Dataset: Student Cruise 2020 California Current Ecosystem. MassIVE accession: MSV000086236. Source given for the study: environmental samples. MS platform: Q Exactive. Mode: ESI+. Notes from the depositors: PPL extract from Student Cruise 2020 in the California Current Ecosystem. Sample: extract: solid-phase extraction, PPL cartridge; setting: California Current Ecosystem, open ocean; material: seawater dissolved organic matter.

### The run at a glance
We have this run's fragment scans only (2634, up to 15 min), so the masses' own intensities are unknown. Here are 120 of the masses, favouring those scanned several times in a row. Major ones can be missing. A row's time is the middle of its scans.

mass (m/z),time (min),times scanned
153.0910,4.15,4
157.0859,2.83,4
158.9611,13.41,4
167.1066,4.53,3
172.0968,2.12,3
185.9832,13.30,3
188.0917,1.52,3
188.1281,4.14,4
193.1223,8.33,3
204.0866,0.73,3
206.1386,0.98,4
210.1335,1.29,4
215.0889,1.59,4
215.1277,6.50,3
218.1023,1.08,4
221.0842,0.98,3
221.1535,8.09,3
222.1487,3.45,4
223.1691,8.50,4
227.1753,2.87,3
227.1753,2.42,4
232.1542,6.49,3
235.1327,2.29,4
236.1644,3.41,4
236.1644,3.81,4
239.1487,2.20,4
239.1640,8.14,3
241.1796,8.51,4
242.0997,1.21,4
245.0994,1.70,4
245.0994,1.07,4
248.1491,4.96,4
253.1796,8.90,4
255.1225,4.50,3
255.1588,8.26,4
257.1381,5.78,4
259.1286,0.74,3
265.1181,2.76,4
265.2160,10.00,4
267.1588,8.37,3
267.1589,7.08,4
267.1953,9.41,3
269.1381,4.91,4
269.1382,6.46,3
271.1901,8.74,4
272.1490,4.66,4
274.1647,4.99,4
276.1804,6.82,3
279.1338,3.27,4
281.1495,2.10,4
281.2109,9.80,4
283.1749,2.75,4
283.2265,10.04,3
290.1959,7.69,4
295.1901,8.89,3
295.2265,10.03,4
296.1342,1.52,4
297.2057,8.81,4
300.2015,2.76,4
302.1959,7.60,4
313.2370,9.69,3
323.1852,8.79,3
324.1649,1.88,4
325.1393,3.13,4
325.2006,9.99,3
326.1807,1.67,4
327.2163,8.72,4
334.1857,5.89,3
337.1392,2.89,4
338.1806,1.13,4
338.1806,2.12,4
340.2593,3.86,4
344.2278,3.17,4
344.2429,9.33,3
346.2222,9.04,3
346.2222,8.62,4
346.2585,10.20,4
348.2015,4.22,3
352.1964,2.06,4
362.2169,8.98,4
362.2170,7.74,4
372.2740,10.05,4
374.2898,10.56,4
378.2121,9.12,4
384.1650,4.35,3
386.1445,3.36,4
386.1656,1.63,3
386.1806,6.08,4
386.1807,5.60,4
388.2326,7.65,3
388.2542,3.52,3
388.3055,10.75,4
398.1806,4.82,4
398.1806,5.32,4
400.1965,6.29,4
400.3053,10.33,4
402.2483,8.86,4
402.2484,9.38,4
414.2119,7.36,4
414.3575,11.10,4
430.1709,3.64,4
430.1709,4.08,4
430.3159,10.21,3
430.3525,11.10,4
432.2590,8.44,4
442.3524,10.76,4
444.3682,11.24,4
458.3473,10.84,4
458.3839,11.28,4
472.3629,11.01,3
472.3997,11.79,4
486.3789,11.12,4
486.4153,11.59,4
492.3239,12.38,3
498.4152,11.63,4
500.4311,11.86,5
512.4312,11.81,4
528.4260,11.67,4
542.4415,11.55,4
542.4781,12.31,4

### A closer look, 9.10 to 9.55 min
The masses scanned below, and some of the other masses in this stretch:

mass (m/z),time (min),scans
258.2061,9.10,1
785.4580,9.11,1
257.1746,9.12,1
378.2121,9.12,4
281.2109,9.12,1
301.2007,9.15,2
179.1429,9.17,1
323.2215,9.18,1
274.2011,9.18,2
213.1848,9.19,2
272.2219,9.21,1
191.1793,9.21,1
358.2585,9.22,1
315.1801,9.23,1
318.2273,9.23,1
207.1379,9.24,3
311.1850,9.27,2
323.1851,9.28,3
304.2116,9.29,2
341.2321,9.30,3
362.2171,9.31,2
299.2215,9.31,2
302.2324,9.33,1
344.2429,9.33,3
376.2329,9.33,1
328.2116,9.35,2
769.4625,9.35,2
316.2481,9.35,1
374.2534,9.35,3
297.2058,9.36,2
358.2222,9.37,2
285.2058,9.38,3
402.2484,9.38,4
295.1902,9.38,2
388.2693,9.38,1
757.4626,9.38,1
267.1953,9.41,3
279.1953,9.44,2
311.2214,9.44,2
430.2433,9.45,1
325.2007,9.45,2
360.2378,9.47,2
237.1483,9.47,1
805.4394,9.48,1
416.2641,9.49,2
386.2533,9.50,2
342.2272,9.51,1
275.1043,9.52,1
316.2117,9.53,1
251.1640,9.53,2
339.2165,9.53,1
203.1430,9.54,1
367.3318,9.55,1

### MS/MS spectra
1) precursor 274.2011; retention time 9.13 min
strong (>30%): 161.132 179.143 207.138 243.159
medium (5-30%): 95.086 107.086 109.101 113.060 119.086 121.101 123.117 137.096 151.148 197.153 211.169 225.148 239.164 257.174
Ion formula C14H28NO4+; adduct and structure open.
Assigned peaks: 95.086: C7H11+; 107.086: C8H11+; 109.101: C8H13+; 113.060: C6H9O2+; 119.086: C9H11+; 123.117: C9H15+; 151.148: C11H19+; 161.132: C12H17+; 179.143: C12H19O+; 197.153: C12H21O2+ (C2H7NO2 lost); 207.138: C13H19O2+; 211.169: C13H23O2+ (CH5NO2 lost); 225.148: C13H21O3+; 239.164: C14H23O3+ (H2O + NH3 lost); 243.159: C13H23O4+ (CH5N lost); 257.174: C14H25O4+ (NH3 lost)

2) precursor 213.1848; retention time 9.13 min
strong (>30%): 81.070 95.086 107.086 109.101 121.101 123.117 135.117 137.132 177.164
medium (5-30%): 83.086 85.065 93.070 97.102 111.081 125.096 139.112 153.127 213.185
Likely formula C13H24O2 ([M+H]+, ion C13H25O2+).
Assigned peaks: 81.070: C6H9+; 83.086: C6H11+; 85.065: C5H9O+; 93.070: C7H9+; 95.086: C7H11+; 97.102: C7H13+; 107.086: C8H11+; 109.101: C8H13+; 111.081: C7H11O+; 123.117: C9H15+ (C4H10O2 lost); 125.096: C8H13O+ (C5H12O lost); 135.117: C10H15+; 137.132: C10H17+ (C3H8O2 lost); 139.112: C9H15O+ (C4H10O lost); 153.127: C10H17O+ (C3H8O lost); 177.164: C13H21+ (2 H2O lost); 213.185: C13H25O2+ (precursor)

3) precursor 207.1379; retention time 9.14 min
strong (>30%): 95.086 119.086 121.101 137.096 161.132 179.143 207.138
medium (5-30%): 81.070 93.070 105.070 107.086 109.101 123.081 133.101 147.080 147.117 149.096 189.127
Ion formula C13H19O2+; adduct and structure open.
Assigned peaks: 81.070: C6H9+; 93.070: C7H9+; 95.086: C7H11+; 105.070: C8H9+; 107.086: C8H11+; 109.101: C8H13+ (C5H6O2 lost); 119.086: C9H11+ (C4H8O2 lost); 147.080: C10H11O+ (C3H8O lost); 147.117: C11H15+ (C2H4O2 lost); 149.096: C10H13O+ (C3H6O lost); 161.132: C12H17+ (CH2O2 lost); 179.143: C12H19O+ (CO lost); 189.127: C13H17O+ (H2O lost); 207.138: C13H19O2+ (precursor)

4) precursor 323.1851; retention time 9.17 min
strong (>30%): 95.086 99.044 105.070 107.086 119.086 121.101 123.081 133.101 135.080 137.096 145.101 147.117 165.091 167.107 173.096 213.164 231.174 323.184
Ion formula C18H27O5+; adduct and structure open.
Assigned peaks: 95.086: C7H11+; 99.044: C5H7O2+; 105.070: C8H9+; 107.086: C8H11+; 119.086: C9H11+; 135.080: C9H11O+; 145.101: C11H13+; 147.117: C11H15+; 165.091: C10H13O2+; 167.107: C10H15O2+; 173.096: C12H13O+; 213.164: C16H21+; 231.174: C16H23O+ (C2H4O4 lost); 323.184: C18H27O5+ (precursor)

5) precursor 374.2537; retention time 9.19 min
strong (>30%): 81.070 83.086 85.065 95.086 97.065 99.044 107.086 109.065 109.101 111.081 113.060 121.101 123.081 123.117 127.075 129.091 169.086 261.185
Likely formula C19H32O6 ([M+NH4]+, ion C19H36NO6+).
Assigned peaks: 81.070: C6H9+; 83.086: C6H11+; 85.065: C5H9O+; 95.086: C7H11+; 97.065: C6H9O+; 99.044: C5H7O2+; 107.086: C8H11+; 109.065: C7H9O+; 109.101: C8H13+; 111.081: C7H11O+; 113.060: C6H9O2+; 123.117: C9H15+; 127.075: C7H11O2+; 129.091: C7H13O2+; 169.086: C9H13O3+; 261.185: C17H25O2+

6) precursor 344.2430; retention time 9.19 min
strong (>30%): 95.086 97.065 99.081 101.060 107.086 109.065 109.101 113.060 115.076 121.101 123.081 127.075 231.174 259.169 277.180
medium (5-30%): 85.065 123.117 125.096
Ion formula C18H34NO5+; adduct and structure open.
Assigned peaks: 85.065: C5H9O+; 95.086: C7H11+; 97.065: C6H9O+; 99.081: C6H11O+; 101.060: C5H9O2+; 107.086: C8H11+; 109.065: C7H9O+; 109.101: C8H13+; 113.060: C6H9O2+; 115.076: C6H11O2+; 123.117: C9H15+; 125.096: C8H13O+; 127.075: C7H11O2+; 231.174: C16H23O+; 259.169: C17H23O2+; 277.180: C17H25O3+

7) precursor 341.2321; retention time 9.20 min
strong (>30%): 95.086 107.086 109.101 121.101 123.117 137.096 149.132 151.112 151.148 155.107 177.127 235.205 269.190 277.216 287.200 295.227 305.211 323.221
Ion formula C19H33O5+; adduct and structure open.
Assigned peaks: 95.086: C7H11+; 107.086: C8H11+; 109.101: C8H13+; 123.117: C9H15+; 149.132: C11H17+; 151.112: C10H15O+; 151.148: C11H19+; 155.107: C9H15O2+; 177.127: C12H17O+; 235.205: C16H27O+; 269.190: C19H25O+; 277.216: C18H29O2+ (CH2O2 + H2O lost); 287.200: C19H27O2+ (3 H2O lost); 295.227: C18H31O3+ (CH2O2 lost); 305.211: C19H29O3+ (2 H2O lost); 323.221: C19H31O4+ (H2O lost)

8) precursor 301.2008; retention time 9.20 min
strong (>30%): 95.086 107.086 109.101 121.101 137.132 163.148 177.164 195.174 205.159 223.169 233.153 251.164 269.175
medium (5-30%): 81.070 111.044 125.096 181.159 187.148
Ion formula C16H29O5+; adduct and structure open.
Assigned peaks: 81.070: C6H9+; 95.086: C7H11+; 107.086: C8H11+; 109.101: C8H13+; 111.044: C6H7O2+; 125.096: C8H13O+; 137.132: C10H17+; 163.148: C12H19+; 177.164: C13H21+; 181.159: C12H21O+; 187.148: C14H19+; 195.174: C13H23O+; 205.159: C14H21O+; 223.169: C14H23O2+ (C2H6O3 lost); 233.153: C15H21O2+; 251.164: C15H23O3+; 269.175: C15H25O4+ (CH4O lost)

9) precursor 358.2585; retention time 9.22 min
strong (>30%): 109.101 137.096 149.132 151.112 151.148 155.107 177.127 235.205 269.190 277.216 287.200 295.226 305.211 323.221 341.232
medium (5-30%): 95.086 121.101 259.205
Ion formula C19H36NO5+; adduct and structure open.
Assigned peaks: 95.086: C7H11+; 109.101: C8H13+; 149.132: C11H17+; 151.112: C10H15O+; 151.148: C11H19+; 155.107: C9H15O2+; 177.127: C12H17O+; 235.205: C16H27O+; 259.205: C18H27O+; 269.190: C19H25O+; 277.216: C18H29O2+; 287.200: C19H27O2+; 295.226: C18H31O3+ (CH5NO2 lost); 305.211: C19H29O3+ (2 H2O + NH3 lost); 323.221: C19H31O4+ (H2O + NH3 lost); 341.232: C19H33O5+ (NH3 lost)

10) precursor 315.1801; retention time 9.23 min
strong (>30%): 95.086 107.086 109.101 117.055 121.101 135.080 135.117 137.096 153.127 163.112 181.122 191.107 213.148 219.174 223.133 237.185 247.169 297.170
Likely formula C16H26O6 ([M+H]+, ion C16H27O6+).
Assigned peaks: 95.086: C7H11+; 107.086: C8H11+; 109.101: C8H13+; 117.055: C5H9O3+; 135.080: C9H11O+; 135.117: C10H15+; 153.127: C10H17O+; 163.112: C11H15O+; 181.122: C11H17O2+; 213.148: C12H21O3+; 219.174: C15H23O+ (CH4O5 lost); 223.133: C13H19O3+ (C3H8O3 lost); 237.185: C15H25O2+ (CH2O4 lost); 297.170: C16H25O5+ (H2O lost)

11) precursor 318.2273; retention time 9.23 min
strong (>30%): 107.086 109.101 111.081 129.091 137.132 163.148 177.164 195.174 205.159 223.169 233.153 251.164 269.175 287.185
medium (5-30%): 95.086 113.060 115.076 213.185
Ion formula C16H32NO5+; adduct and structure open.
Assigned peaks: 95.086: C7H11+; 107.086: C8H11+; 109.101: C8H13+; 111.081: C7H11O+; 113.060: C6H9O2+; 115.076: C6H11O2+; 129.091: C7H13O2+; 137.132: C10H17+; 163.148: C12H19+; 177.164: C13H21+; 195.174: C13H23O+; 205.159: C14H21O+; 213.185: C13H25O2+; 223.169: C14H23O2+; 233.153: C15H21O2+; 251.164: C15H23O3+; 269.175: C15H25O4+; 287.185: C15H27O5+ (CH5N lost)

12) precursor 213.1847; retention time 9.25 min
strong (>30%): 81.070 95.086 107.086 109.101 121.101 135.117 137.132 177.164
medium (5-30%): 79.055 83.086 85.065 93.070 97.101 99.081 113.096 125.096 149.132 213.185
Ion formula C13H25O2+; adduct and structure open.
Assigned peaks: 79.055: C6H7+; 81.070: C6H9+; 83.086: C6H11+; 85.065: C5H9O+; 93.070: C7H9+; 95.086: C7H11+; 97.101: C7H13+; 99.081: C6H11O+; 107.086: C8H11+; 109.101: C8H13+; 113.096: C7H13O+; 125.096: C8H13O+ (C5H12O lost); 135.117: C10H15+; 137.132: C10H17+ (C3H8O2 lost); 149.132: C11H17+; 177.164: C13H21+ (2 H2O lost); 213.185: C13H25O2+ (precursor)

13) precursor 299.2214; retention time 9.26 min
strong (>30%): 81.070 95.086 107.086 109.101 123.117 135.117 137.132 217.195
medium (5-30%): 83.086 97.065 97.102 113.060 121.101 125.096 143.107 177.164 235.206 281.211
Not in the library, but it fragments like Brassylic acid (O=C(O)CCCCCCCCCCCC(=O)O) offset by +54.0470 = +C4H6. (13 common, 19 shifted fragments) Likely C17H30O4, observed as [M+H]+. The formula is firmer than the structure.
Assigned peaks: 81.070: C6H9+; 83.086: C6H11+; 95.086: C7H11+; 97.065: C6H9O+; 97.102: C7H13+; 107.086: C8H11+; 109.101: C8H13+; 123.117: C9H15+; 125.096: C8H13O+; 135.117: C10H15+; 137.132: C10H17+; 177.164: C13H21+; 217.195: C16H25+; 235.206: C16H27O+ (CH2O2 + H2O lost); 281.211: C17H29O3+ (H2O lost)

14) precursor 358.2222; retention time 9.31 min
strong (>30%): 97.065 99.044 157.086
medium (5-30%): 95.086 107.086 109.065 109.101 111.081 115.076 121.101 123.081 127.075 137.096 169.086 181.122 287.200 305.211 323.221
Likely formula C18H28O6 ([M+NH4]+, ion C18H32NO6+).
Assigned peaks: 95.086: C7H11+; 97.065: C6H9O+; 99.044: C5H7O2+; 107.086: C8H11+; 109.065: C7H9O+; 109.101: C8H13+; 111.081: C7H11O+; 115.076: C6H11O2+; 127.075: C7H11O2+; 157.086: C8H13O3+; 169.086: C9H13O3+; 181.122: C11H17O2+

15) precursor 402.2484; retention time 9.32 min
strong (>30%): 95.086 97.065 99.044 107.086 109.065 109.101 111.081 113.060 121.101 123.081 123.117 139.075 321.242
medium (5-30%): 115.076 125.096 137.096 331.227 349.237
Tentative composition C20H36NO7+.
Assigned peaks: 95.086: C7H11+; 97.065: C6H9O+; 99.044: C5H7O2+; 107.086: C8H11+; 109.065: C7H9O+; 109.101: C8H13+; 111.081: C7H11O+; 113.060: C6H9O2+; 115.076: C6H11O2+; 123.117: C9H15+; 125.096: C8H13O+; 139.075: C8H11O2+

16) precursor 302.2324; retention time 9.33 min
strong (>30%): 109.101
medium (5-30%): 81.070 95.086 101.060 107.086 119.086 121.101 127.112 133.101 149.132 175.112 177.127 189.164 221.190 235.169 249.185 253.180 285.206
Ion formula C16H32NO4+; adduct and structure open.
Assigned peaks: 81.070: C6H9+; 95.086: C7H11+; 101.060: C5H9O2+; 107.086: C8H11+; 109.101: C8H13+; 119.086: C9H11+; 127.112: C8H15O+; 149.132: C11H17+; 189.164: C14H21+; 221.190: C15H25O+; 235.169: C15H23O2+; 249.185: C16H25O2+ (2 H2O + NH3 lost); 253.180: C15H25O3+; 285.206: C16H29O4+ (NH3 lost)

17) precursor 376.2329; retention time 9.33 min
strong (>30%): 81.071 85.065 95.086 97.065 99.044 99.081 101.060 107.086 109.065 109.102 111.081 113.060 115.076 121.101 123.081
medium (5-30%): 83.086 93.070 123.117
Tentative composition C18H34NO7+. This ion alone may not settle the call.
Assigned peaks: 81.071: C6H9+; 83.086: C6H11+; 85.065: C5H9O+; 93.070: C7H9+; 95.086: C7H11+; 97.065: C6H9O+; 99.044: C5H7O2+; 99.081: C6H11O+; 101.060: C5H9O2+; 107.086: C8H11+; 109.065: C7H9O+; 109.102: C8H13+; 111.081: C7H11O+; 113.060: C6H9O2+; 115.076: C6H11O2+; 123.117: C9H15+

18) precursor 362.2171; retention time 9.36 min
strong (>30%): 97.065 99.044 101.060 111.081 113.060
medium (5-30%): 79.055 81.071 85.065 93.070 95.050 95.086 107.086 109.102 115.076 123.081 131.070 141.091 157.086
Likely formula C17H28O7 ([M+NH4]+, ion C17H32NO7+).
Assigned peaks: 79.055: C6H7+; 81.071: C6H9+; 85.065: C5H9O+; 93.070: C7H9+; 95.050: C6H7O+; 95.086: C7H11+; 97.065: C6H9O+; 99.044: C5H7O2+; 101.060: C5H9O2+; 107.086: C8H11+; 109.102: C8H13+; 111.081: C7H11O+; 113.060: C6H9O2+; 115.076: C6H11O2+; 131.070: C6H11O3+; 141.091: C8H13O2+; 157.086: C8H13O3+

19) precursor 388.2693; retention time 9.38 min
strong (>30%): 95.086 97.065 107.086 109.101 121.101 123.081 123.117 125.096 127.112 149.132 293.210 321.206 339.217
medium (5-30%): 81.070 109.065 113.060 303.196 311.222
Ion formula C20H38NO6+; adduct and structure open.
Assigned peaks: 81.070: C6H9+; 95.086: C7H11+; 97.065: C6H9O+; 107.086: C8H11+; 109.065: C7H9O+; 109.101: C8H13+; 113.060: C6H9O2+; 123.117: C9H15+; 125.096: C8H13O+; 127.112: C8H15O+; 149.132: C11H17+; 303.196: C19H27O3+; 311.222: C18H31O4+ (C2H7NO2 lost); 321.206: C19H29O4+; 339.217: C19H31O5+

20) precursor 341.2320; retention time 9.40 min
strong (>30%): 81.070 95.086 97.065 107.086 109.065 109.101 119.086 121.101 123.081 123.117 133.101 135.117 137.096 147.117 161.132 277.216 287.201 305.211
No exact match. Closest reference: FA 18:2;O3 ([M+H-H2O]+ 311.2217), shifted by +30.0106 (+CH2O). (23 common, 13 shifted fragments) That gives C19H33O5+. The scaffold is a hypothesis.
Assigned peaks: 81.070: C6H9+; 95.086: C7H11+; 97.065: C6H9O+; 107.086: C8H11+; 109.065: C7H9O+; 109.101: C8H13+; 119.086: C9H11+; 123.117: C9H15+; 135.117: C10H15+; 147.117: C11H15+; 161.132: C12H17+; 287.201: C19H27O2+ (3 H2O lost); 305.211: C19H29O3+ (2 H2O lost)

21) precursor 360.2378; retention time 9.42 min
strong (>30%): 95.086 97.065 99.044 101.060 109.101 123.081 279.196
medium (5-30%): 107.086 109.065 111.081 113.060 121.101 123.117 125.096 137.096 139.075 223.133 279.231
Likely formula C18H30O6 ([M+NH4]+, ion C18H34NO6+).
Assigned peaks: 95.086: C7H11+; 97.065: C6H9O+; 99.044: C5H7O2+; 101.060: C5H9O2+; 107.086: C8H11+; 109.065: C7H9O+; 109.101: C8H13+; 111.081: C7H11O+; 113.060: C6H9O2+; 123.117: C9H15+; 125.096: C8H13O+; 139.075: C8H11O2+; 279.196: C17H27O3+

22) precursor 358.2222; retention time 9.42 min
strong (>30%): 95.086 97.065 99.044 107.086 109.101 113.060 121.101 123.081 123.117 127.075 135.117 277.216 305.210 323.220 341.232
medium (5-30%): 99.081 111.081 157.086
Likely formula C18H28O6 ([M+NH4]+, ion C18H32NO6+).
Assigned peaks: 95.086: C7H11+; 97.065: C6H9O+; 99.044: C5H7O2+; 99.081: C6H11O+; 107.086: C8H11+; 109.101: C8H13+; 111.081: C7H11O+; 113.060: C6H9O2+; 123.117: C9H15+; 127.075: C7H11O2+; 135.117: C10H15+; 157.086: C8H13O3+

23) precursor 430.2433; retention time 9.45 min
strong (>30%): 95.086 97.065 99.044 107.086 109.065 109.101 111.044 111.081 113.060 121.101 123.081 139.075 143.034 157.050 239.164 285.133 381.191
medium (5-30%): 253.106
Tentative composition C21H36NO8+.
Assigned peaks: 95.086: C7H11+; 97.065: C6H9O+; 99.044: C5H7O2+; 107.086: C8H11+; 109.065: C7H9O+; 109.101: C8H13+; 111.044: C6H7O2+; 111.081: C7H11O+; 113.060: C6H9O2+; 139.075: C8H11O2+; 143.034: C6H7O4+; 157.050: C7H9O4+; 239.164: C14H23O3+; 285.133: C14H21O6+; 381.191: C20H29O7+

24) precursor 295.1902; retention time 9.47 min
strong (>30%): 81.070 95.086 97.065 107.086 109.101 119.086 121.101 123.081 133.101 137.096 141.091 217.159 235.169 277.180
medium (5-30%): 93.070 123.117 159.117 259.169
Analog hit: 5-hydroxyculmorin | CC1(C)C(O)CCC2(C)C3C(O)CC2(C)C(O)C31 | [M+H-H2O]+ | delta +58.0055 | +C2H2O2. 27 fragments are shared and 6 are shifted. That gives C17H27O4+. The link is tentative.
Assigned peaks: 81.070: C6H9+; 93.070: C7H9+; 95.086: C7H11+; 97.065: C6H9O+; 107.086: C8H11+; 109.101: C8H13+; 119.086: C9H11+; 123.117: C9H15+; 141.091: C8H13O2+; 159.117: C12H15+; 235.169: C15H23O2+ (C2H4O2 lost); 259.169: C17H23O2+ (2 H2O lost); 277.180: C17H25O3+ (H2O lost)

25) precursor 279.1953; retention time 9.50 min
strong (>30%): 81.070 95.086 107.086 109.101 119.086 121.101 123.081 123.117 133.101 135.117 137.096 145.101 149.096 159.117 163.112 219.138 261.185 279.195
Ion formula C17H27O3+; adduct and structure open.
Assigned peaks: 81.070: C6H9+; 95.086: C7H11+; 107.086: C8H11+; 109.101: C8H13+; 119.086: C9H11+; 123.117: C9H15+; 135.117: C10H15+; 145.101: C11H13+; 149.096: C10H13O+; 159.117: C12H15+; 163.112: C11H15O+; 219.138: C14H19O2+ (C3H8O lost); 261.185: C17H25O2+ (H2O lost); 279.195: C17H27O3+ (precursor)

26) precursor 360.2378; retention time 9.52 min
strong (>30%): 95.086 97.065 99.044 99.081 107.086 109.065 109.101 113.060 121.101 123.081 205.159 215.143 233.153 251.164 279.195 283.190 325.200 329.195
Likely formula C18H30O6 ([M+NH4]+, ion C18H34NO6+).
Assigned peaks: 95.086: C7H11+; 97.065: C6H9O+; 99.044: C5H7O2+; 99.081: C6H11O+; 107.086: C8H11+; 109.065: C7H9O+; 109.101: C8H13+; 113.060: C6H9O2+; 215.143: C15H19O+; 233.153: C15H21O2+; 251.164: C15H23O3+; 279.195: C17H27O3+; 283.190: C16H27O4+ (C2H7NO2 lost); 329.195: C17H29O6+ (CH5N lost)

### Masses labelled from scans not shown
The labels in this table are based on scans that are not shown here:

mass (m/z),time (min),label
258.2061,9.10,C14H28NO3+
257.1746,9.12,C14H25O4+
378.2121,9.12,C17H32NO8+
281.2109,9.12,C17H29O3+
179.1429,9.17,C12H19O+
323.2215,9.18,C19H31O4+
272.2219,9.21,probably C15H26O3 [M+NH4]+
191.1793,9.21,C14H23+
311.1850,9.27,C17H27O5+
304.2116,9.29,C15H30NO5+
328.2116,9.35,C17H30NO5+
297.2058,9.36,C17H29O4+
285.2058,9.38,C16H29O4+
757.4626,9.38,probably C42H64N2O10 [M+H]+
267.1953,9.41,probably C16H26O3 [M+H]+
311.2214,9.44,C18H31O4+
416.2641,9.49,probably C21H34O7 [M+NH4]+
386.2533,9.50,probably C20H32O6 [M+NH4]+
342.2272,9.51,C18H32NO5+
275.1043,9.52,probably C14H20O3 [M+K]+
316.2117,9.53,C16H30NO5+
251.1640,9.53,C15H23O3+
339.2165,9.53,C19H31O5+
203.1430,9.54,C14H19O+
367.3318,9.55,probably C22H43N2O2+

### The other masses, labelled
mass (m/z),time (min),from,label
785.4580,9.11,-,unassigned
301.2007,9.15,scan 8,C16H29O5+
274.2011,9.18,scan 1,C14H28NO4+
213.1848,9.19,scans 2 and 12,probably C13H24O2 [M+H]+
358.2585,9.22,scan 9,C19H36NO5+
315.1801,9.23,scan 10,probably C16H26O6 [M+H]+
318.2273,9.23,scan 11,C16H32NO5+
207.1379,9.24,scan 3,C13H19O2+
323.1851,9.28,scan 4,C18H27O5+
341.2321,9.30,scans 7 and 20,C19H33O5+
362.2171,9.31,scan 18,probably C17H28O7 [M+NH4]+
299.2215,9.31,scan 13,probably C17H30O4 [M+H]+
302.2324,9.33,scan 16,C16H32NO4+
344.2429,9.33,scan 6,C18H34NO5+
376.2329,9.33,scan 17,tentatively C18H34NO7+
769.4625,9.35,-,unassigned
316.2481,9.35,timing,probably [M+NH4]+ of the molecule that gives 299.2215 (C17H30O4)
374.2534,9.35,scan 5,probably C19H32O6 [M+NH4]+
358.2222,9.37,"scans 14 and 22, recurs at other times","probably C18H28O6 [M+NH4]+ (perhaps background, or a peak's tail)"
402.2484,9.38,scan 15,tentatively C20H36NO7+
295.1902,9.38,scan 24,C17H27O4+
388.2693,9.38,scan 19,C20H38NO6+
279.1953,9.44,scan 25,C17H27O3+
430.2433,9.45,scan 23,tentatively C21H36NO8+
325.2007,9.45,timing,probably [M+H-H2O]+ of the molecule that gives 360.2378 (C18H30O6)
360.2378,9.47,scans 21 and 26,probably C18H30O6 [M+NH4]+
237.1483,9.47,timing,probably [M+H]+ of the molecule that gives 275.1043 (C14H20O3)
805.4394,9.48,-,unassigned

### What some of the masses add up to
- At 9.31 min, 2 masses probably come from one molecule, C17H30O4: 299.2215 [M+H]+ and 316.2481 [M+NH4]+.
- At 9.47 min, 2 masses probably come from one molecule, C18H30O6: 360.2378 [M+NH4]+ and 325.2007 [M+H-H2O]+.
- At 9.52 min, 2 masses probably come from one molecule, C14H20O3: 275.1043 [M+K]+ and 237.1483 [M+H]+.